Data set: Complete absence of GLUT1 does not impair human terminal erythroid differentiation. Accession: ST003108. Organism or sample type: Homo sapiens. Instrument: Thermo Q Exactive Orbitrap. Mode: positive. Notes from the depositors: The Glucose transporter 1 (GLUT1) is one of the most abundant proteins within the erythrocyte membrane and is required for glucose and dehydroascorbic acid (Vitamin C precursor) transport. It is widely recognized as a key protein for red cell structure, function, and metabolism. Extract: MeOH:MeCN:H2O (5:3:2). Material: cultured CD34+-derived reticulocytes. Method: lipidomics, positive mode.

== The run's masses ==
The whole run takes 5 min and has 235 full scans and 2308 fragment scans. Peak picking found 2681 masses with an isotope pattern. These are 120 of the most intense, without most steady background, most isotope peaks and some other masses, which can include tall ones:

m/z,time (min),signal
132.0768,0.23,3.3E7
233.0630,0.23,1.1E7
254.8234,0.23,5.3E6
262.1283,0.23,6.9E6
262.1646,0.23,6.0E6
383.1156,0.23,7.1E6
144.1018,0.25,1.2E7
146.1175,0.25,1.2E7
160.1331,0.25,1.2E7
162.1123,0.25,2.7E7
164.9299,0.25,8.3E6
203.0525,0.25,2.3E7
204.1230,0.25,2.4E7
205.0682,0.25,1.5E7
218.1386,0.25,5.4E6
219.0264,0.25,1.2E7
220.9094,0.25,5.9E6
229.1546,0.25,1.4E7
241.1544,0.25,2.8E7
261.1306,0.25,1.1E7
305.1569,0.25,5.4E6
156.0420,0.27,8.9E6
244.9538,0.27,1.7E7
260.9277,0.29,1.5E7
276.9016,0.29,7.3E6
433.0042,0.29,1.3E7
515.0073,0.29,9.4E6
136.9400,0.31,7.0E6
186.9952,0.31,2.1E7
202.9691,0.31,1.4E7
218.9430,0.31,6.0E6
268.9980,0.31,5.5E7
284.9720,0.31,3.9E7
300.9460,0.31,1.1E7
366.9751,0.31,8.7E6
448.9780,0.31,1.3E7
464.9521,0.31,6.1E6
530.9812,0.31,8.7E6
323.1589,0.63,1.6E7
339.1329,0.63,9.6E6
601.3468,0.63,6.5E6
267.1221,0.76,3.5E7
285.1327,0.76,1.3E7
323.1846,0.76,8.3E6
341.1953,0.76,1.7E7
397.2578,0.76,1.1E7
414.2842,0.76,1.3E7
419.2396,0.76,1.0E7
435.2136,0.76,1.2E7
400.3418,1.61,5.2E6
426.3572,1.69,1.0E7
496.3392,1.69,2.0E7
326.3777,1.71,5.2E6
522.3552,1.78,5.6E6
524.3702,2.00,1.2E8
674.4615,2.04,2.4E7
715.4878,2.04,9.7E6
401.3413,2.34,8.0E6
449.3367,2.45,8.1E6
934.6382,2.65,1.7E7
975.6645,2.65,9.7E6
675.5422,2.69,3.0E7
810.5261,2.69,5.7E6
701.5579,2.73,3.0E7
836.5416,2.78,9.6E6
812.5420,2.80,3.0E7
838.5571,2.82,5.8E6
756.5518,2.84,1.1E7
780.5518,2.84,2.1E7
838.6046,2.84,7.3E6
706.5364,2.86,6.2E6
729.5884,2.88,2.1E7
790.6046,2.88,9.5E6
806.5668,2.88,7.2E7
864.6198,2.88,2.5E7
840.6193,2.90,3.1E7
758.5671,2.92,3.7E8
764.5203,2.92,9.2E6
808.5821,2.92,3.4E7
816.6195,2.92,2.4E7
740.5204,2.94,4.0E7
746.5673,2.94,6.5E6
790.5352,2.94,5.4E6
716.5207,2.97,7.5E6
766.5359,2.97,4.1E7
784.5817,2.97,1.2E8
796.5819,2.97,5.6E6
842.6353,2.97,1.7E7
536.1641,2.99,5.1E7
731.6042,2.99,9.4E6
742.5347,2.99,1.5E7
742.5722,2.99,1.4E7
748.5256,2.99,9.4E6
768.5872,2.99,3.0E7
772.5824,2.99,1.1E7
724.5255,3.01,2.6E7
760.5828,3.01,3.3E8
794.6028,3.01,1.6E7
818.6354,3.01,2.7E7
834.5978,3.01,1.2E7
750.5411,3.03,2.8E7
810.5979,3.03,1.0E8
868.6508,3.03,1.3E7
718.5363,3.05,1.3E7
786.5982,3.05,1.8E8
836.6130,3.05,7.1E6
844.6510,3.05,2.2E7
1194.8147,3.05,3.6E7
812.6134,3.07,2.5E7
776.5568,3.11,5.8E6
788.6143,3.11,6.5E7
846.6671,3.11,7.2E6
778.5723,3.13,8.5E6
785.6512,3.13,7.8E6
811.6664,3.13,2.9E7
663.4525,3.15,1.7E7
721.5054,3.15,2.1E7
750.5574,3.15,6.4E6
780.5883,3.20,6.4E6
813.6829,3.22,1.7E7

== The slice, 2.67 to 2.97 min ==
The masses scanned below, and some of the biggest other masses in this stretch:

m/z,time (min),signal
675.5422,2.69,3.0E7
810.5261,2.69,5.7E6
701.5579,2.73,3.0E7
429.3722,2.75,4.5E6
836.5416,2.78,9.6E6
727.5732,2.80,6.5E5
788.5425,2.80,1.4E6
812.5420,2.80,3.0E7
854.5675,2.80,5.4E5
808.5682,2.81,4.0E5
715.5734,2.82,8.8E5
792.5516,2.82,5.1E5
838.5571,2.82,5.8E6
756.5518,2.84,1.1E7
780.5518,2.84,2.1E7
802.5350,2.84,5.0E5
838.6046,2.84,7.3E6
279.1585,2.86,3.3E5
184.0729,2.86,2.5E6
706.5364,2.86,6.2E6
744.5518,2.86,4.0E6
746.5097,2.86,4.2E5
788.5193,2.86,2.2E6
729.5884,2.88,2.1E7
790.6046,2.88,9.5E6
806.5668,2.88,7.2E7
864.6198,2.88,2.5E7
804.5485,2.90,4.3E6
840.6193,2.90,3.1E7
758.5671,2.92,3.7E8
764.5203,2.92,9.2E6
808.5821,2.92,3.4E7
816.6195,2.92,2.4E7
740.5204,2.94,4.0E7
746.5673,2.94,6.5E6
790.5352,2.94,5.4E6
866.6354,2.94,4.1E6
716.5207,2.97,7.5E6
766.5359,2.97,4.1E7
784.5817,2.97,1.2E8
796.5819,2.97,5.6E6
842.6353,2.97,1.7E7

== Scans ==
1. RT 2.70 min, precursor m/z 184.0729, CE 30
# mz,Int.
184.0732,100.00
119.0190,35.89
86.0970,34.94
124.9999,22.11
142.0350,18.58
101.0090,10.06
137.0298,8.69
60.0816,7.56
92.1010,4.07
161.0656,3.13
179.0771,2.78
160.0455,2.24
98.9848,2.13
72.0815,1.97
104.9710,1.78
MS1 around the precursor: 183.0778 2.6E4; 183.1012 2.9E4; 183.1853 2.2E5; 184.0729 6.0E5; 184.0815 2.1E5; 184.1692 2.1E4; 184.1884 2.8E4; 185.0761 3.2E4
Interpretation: Ion formula C5H15NO4P+; adduct and structure open. Possibly formed in the source.

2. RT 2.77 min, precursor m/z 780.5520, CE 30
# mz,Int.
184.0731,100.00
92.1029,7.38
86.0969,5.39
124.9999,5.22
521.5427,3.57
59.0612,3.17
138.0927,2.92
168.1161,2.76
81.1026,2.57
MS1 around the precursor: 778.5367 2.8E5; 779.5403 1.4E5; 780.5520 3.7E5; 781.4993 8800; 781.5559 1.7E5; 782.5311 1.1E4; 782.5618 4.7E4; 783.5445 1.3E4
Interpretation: PC 36:5, C44H78NO8P, [M+H]+; phosphatidylcholine by its class-specific fragments.
Assigned peaks: 86.0969 C5H12N+ | 124.9999 C2H6O4P+ | 184.0731 C5H15NO4P+

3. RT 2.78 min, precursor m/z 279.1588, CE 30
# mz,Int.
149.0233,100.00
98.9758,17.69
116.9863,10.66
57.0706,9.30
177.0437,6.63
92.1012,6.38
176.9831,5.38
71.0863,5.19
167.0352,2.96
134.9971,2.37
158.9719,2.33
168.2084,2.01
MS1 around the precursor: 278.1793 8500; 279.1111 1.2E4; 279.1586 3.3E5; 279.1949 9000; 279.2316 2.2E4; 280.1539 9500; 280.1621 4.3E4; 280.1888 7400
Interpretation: Tentatively MEHP, CCCCC(CC)COC(=O)c1ccccc1C(=O)O (C16H22O4, [M+H]+). (p = 0.55). Class: Benzene and substituted derivatives.
Possible structures for C16H22O4 [M+H]+ (probability): MEHP, CCCCC(CC)COC(=O)c1ccccc1C(=O)O: 0.55 | Dibutyl phthalate, CCCCOC(=O)c1ccccc1C(=O)OCCCC: 0.08 | Octyl hydrogen phthalate, CCCCCCCCOC(=O)c1ccccc1C(=O)O: 0.06 | Diisobutyl phthalate, CC(C)COC(=O)c1ccccc1C(=O)OCC(C)C: 0.04 | not listed: 0.27
Assigned peaks: 57.0706 C4H9+ | 71.0863 C5H11+ | 149.0233 C8H5O3+ (loss of C8H18O)

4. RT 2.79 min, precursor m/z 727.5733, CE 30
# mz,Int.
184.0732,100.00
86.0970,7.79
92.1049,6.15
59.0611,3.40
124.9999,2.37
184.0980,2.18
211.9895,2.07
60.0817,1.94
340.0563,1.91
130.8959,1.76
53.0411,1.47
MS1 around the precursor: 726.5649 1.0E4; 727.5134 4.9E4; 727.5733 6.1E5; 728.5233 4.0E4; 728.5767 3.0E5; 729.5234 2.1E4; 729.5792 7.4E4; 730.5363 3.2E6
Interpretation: sphingomyelin; SM 36:3;O2; C41H79N2O6P; [M+H]+.
Assigned peaks: 86.0970 C5H12N+ | 184.0732 C5H15NO4P+

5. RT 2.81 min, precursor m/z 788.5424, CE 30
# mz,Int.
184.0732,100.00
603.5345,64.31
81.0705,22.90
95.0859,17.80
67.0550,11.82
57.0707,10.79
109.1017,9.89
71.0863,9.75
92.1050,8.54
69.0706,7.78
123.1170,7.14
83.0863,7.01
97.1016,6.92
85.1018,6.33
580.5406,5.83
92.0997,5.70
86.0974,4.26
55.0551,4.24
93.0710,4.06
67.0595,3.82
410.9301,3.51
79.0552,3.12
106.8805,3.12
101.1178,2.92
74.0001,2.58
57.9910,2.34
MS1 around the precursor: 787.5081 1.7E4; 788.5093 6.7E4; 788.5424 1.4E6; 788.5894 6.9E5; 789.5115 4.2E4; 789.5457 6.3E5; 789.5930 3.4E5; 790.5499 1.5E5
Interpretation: [M+H]+ of PS 36:2, C42H78NO10P (rule-based lipid annotation). Sum composition; the individual chains are not resolved.
Assigned peaks: 55.0551 C4H7+ | 57.0707 C4H9+ | 67.0550 C5H7+ | 69.0706 C5H9+ | 71.0863 C5H11+ | 81.0705 C6H9+ | 83.0863 C6H11+ | 85.1018 C6H13+ | 93.0710 C7H9+ | 95.0859 C7H11+ | 97.1016 C7H13+ | 109.1017 C8H13+ | 123.1170 C9H15+ | 603.5345 C39H71O4+ (loss of C3H8NO6P)

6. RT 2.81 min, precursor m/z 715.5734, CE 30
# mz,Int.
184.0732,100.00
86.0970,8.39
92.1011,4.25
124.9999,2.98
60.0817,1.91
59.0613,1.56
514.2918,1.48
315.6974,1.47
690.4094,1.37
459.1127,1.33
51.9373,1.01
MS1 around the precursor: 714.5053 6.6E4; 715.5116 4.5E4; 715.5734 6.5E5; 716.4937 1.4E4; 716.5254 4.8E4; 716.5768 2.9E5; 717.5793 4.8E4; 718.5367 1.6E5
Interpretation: SM 35:2;O2, C40H79N2O6P, [M+H]+; sphingomyelin by its class-specific fragments. Only the total of carbons and double bonds is known.
Assigned peaks: 86.0970 C5H12N+ | 184.0732 C5H15NO4P+

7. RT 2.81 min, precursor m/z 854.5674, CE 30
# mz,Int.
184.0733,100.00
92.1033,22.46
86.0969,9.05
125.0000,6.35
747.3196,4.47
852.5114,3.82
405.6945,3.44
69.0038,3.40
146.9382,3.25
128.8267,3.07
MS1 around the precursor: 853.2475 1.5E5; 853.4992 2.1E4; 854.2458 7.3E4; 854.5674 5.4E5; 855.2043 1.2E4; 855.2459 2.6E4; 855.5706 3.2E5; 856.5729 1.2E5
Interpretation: Ion formula C48H82NNaO8P+; adduct and structure open. (p = 0.97). Class: Glycerophospholipids. Another ion of the same compound would help confirm this.
Assigned peaks: 86.0969 C5H12N+

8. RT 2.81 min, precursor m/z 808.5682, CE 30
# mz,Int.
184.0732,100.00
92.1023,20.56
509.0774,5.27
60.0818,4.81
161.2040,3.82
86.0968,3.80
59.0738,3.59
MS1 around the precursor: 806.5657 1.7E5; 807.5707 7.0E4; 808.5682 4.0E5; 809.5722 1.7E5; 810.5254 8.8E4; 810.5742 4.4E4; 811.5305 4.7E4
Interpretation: [M+H]+ of C42H82NO11P; a weak lead is CCCCCCCCCCCCCCCC(=O)OCC(COP(=O)([O-])OCC[N+](C)(C)C)OC(=O)CCCCCCCC1OOC(CCCCCCCC)O1 or something close to it. (p = 0.65).
Assigned peaks: 60.0818 C3H10N+ | 184.0732 C5H15NO4P+

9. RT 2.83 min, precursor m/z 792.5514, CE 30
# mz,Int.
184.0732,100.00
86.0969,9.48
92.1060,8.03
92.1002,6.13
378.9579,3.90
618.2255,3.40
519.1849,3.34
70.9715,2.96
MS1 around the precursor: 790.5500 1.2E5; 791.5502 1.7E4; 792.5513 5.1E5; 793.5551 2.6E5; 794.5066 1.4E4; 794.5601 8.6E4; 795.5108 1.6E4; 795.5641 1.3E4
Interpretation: Tentative composition C45H79NO8P+. (p = 0.82).
Assigned peaks: 86.0969 C5H12N+ | 184.0732 C5H15NO4P+

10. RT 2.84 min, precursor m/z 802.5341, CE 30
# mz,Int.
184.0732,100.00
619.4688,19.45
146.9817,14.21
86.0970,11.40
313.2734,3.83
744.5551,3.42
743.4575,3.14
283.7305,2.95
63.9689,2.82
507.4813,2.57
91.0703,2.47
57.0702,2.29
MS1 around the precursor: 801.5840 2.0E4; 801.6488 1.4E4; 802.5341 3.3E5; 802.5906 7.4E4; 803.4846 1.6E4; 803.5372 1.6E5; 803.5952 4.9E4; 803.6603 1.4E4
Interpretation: Comes out with scan 2, and the two masses fit one molecule, C44H78NO8P, as [M+H]+ there and [M+Na]+ here. The ion is then C44H78NNaO8P+.
Assigned peaks: 86.0970 C5H12N+ | 146.9817 C2H5NaO4P+ | 619.4688 C32H69NaO7P+ (loss of C12H9NO)

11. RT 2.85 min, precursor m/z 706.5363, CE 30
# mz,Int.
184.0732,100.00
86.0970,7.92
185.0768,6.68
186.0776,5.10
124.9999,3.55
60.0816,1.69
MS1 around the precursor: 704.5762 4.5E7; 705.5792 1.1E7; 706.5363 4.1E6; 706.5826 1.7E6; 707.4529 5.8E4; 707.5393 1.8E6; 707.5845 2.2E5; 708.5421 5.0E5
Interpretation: phosphatidylcholine; PC 30:0; C38H76NO8P; [M+H]+.
Assigned peaks: 86.0970 C5H12N+ | 184.0732 C5H15NO4P+

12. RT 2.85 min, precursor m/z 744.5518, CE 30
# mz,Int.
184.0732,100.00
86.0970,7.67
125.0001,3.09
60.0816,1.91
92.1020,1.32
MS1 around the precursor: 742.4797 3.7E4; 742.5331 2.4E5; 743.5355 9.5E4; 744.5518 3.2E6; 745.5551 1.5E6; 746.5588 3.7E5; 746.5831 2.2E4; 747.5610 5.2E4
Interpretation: Ion formula C41H79NO8P+; adduct and structure open. (p = 1.00).
Assigned peaks: 86.0970 C5H12N+ | 184.0732 C5H15NO4P+

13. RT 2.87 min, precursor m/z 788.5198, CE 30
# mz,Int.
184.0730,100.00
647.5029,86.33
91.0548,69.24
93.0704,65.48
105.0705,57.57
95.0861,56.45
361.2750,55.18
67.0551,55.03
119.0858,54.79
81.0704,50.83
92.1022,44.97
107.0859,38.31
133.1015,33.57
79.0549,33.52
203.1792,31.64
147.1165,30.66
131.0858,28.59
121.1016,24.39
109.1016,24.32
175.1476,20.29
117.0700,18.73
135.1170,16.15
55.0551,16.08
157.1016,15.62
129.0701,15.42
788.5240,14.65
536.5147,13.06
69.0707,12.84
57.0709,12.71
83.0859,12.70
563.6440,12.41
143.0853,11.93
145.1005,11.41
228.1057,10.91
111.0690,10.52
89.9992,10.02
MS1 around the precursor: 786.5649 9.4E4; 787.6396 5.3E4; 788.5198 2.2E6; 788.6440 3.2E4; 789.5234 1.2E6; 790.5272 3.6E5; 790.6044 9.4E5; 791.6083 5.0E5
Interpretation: Ion formula C45H75NO8P+; adduct and structure open. (p = 1.00). Class: Glycerophospholipids.
Assigned peaks: 55.0551 C4H7+ | 57.0709 C4H9+ | 67.0551 C5H7+ | 69.0707 C5H9+ | 79.0549 C6H7+ | 81.0704 C6H9+ | 83.0859 C6H11+ | 91.0548 C7H7+ | 93.0704 C7H9+ | 95.0861 C7H11+ | 105.0705 C8H9+ | 107.0859 C8H11+ | 109.1016 C8H13+ | 117.0700 C9H9+ | 119.0858 C9H11+ | 121.1016 C9H13+ | 129.0701 C10H9+ | 131.0858 C10H11+ | 133.1015 C10H13+ | 135.1170 C10H15+ | 143.0853 C11H11+ | 147.1165 C11H15+ | 157.1016 C12H13+ | 184.0730 C5H15NO4P+ | 203.1792 C15H23+ | 361.2750 C23H37O3+ | 788.5240 C45H75NO8P+ precursor

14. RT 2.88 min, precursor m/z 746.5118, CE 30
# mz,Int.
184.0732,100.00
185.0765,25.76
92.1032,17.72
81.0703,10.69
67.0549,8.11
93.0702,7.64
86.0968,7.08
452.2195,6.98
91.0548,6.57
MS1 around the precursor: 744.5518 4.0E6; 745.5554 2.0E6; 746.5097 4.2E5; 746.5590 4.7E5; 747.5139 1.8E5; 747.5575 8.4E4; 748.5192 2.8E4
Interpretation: No annotation. The spectrum may be mixed.

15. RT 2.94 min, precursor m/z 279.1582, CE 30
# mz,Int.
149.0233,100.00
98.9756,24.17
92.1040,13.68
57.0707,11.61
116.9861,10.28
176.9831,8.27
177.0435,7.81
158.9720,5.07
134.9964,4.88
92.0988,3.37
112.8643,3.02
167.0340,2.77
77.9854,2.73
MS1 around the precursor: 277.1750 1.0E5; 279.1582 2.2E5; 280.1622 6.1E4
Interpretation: Tentatively MEHP, CCCCC(CC)COC(=O)c1ccccc1C(=O)O (C16H22O4, [M+H]+). (p = 0.55). Class: Benzene and substituted derivatives.
Possible structures for C16H22O4 [M+H]+ (probability): MEHP, CCCCC(CC)COC(=O)c1ccccc1C(=O)O: 0.55 | Dibutyl phthalate, CCCCOC(=O)c1ccccc1C(=O)OCCCC: 0.08 | Octyl hydrogen phthalate, CCCCCCCCOC(=O)c1ccccc1C(=O)O: 0.06 | Diisobutyl phthalate, CC(C)COC(=O)c1ccccc1C(=O)OCC(C)C: 0.04 | not listed: 0.27
Assigned peaks: 57.0707 C4H9+ | 149.0233 C8H5O3+ (loss of C8H18O)

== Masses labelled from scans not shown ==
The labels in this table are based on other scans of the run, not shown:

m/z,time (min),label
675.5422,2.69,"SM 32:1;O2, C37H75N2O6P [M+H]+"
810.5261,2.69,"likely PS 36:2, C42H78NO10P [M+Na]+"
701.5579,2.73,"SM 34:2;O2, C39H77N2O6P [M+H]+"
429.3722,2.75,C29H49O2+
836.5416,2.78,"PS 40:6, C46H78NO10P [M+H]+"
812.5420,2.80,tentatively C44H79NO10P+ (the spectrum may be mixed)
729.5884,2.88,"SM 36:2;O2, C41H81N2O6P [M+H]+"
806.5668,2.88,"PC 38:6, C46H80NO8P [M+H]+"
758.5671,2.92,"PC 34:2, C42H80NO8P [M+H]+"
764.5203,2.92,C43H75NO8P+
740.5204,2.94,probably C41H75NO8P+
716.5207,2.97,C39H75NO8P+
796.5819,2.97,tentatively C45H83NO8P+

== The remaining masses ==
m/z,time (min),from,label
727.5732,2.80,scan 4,"SM 36:3;O2, C41H79N2O6P [M+H]+"
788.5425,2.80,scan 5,"PS 36:2, C42H78NO10P [M+H]+"
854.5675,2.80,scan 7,probably C48H82NNaO8P+
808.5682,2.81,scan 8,"tentatively CCCCCCCCCCCCCCCC(=O)OCC(COP(=O)([O-])OCC[N+](C)(C)C)OC(=O)CCCCCCCC1OOC(CCCCCCCC)O1 or an isomer, C42H82NO11P [M+H]+"
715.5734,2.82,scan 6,"SM 35:2;O2, C40H79N2O6P [M+H]+"
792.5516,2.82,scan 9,tentatively C45H79NO8P+
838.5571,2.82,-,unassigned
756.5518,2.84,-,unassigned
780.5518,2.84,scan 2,"PC 36:5, C44H78NO8P [M+H]+"
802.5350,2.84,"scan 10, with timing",probably [M+Na]+ of the molecule that gives 780.5518 (PC 36:5)
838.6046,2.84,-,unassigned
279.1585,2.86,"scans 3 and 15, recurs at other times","tentatively MEHP, C16H22O4 [M+H]+, usually a lab contaminant (perhaps background, or a peak's tail)"
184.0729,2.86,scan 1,probably C5H15NO4P+
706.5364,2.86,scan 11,"PC 30:0, C38H76NO8P [M+H]+"
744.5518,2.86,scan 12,C41H79NO8P+
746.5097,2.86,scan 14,unassigned
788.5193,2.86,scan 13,C45H75NO8P+
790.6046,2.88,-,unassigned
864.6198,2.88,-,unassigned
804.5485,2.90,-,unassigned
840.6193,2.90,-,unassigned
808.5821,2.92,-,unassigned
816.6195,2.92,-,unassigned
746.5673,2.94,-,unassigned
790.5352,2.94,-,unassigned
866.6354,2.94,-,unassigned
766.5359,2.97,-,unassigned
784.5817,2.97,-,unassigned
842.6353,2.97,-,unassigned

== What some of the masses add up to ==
- At 2.84 min, 2 masses probably come from one molecule, PC 36:5 (C44H78NO8P): 780.5518 [M+H]+ and 802.5350 [M+Na]+.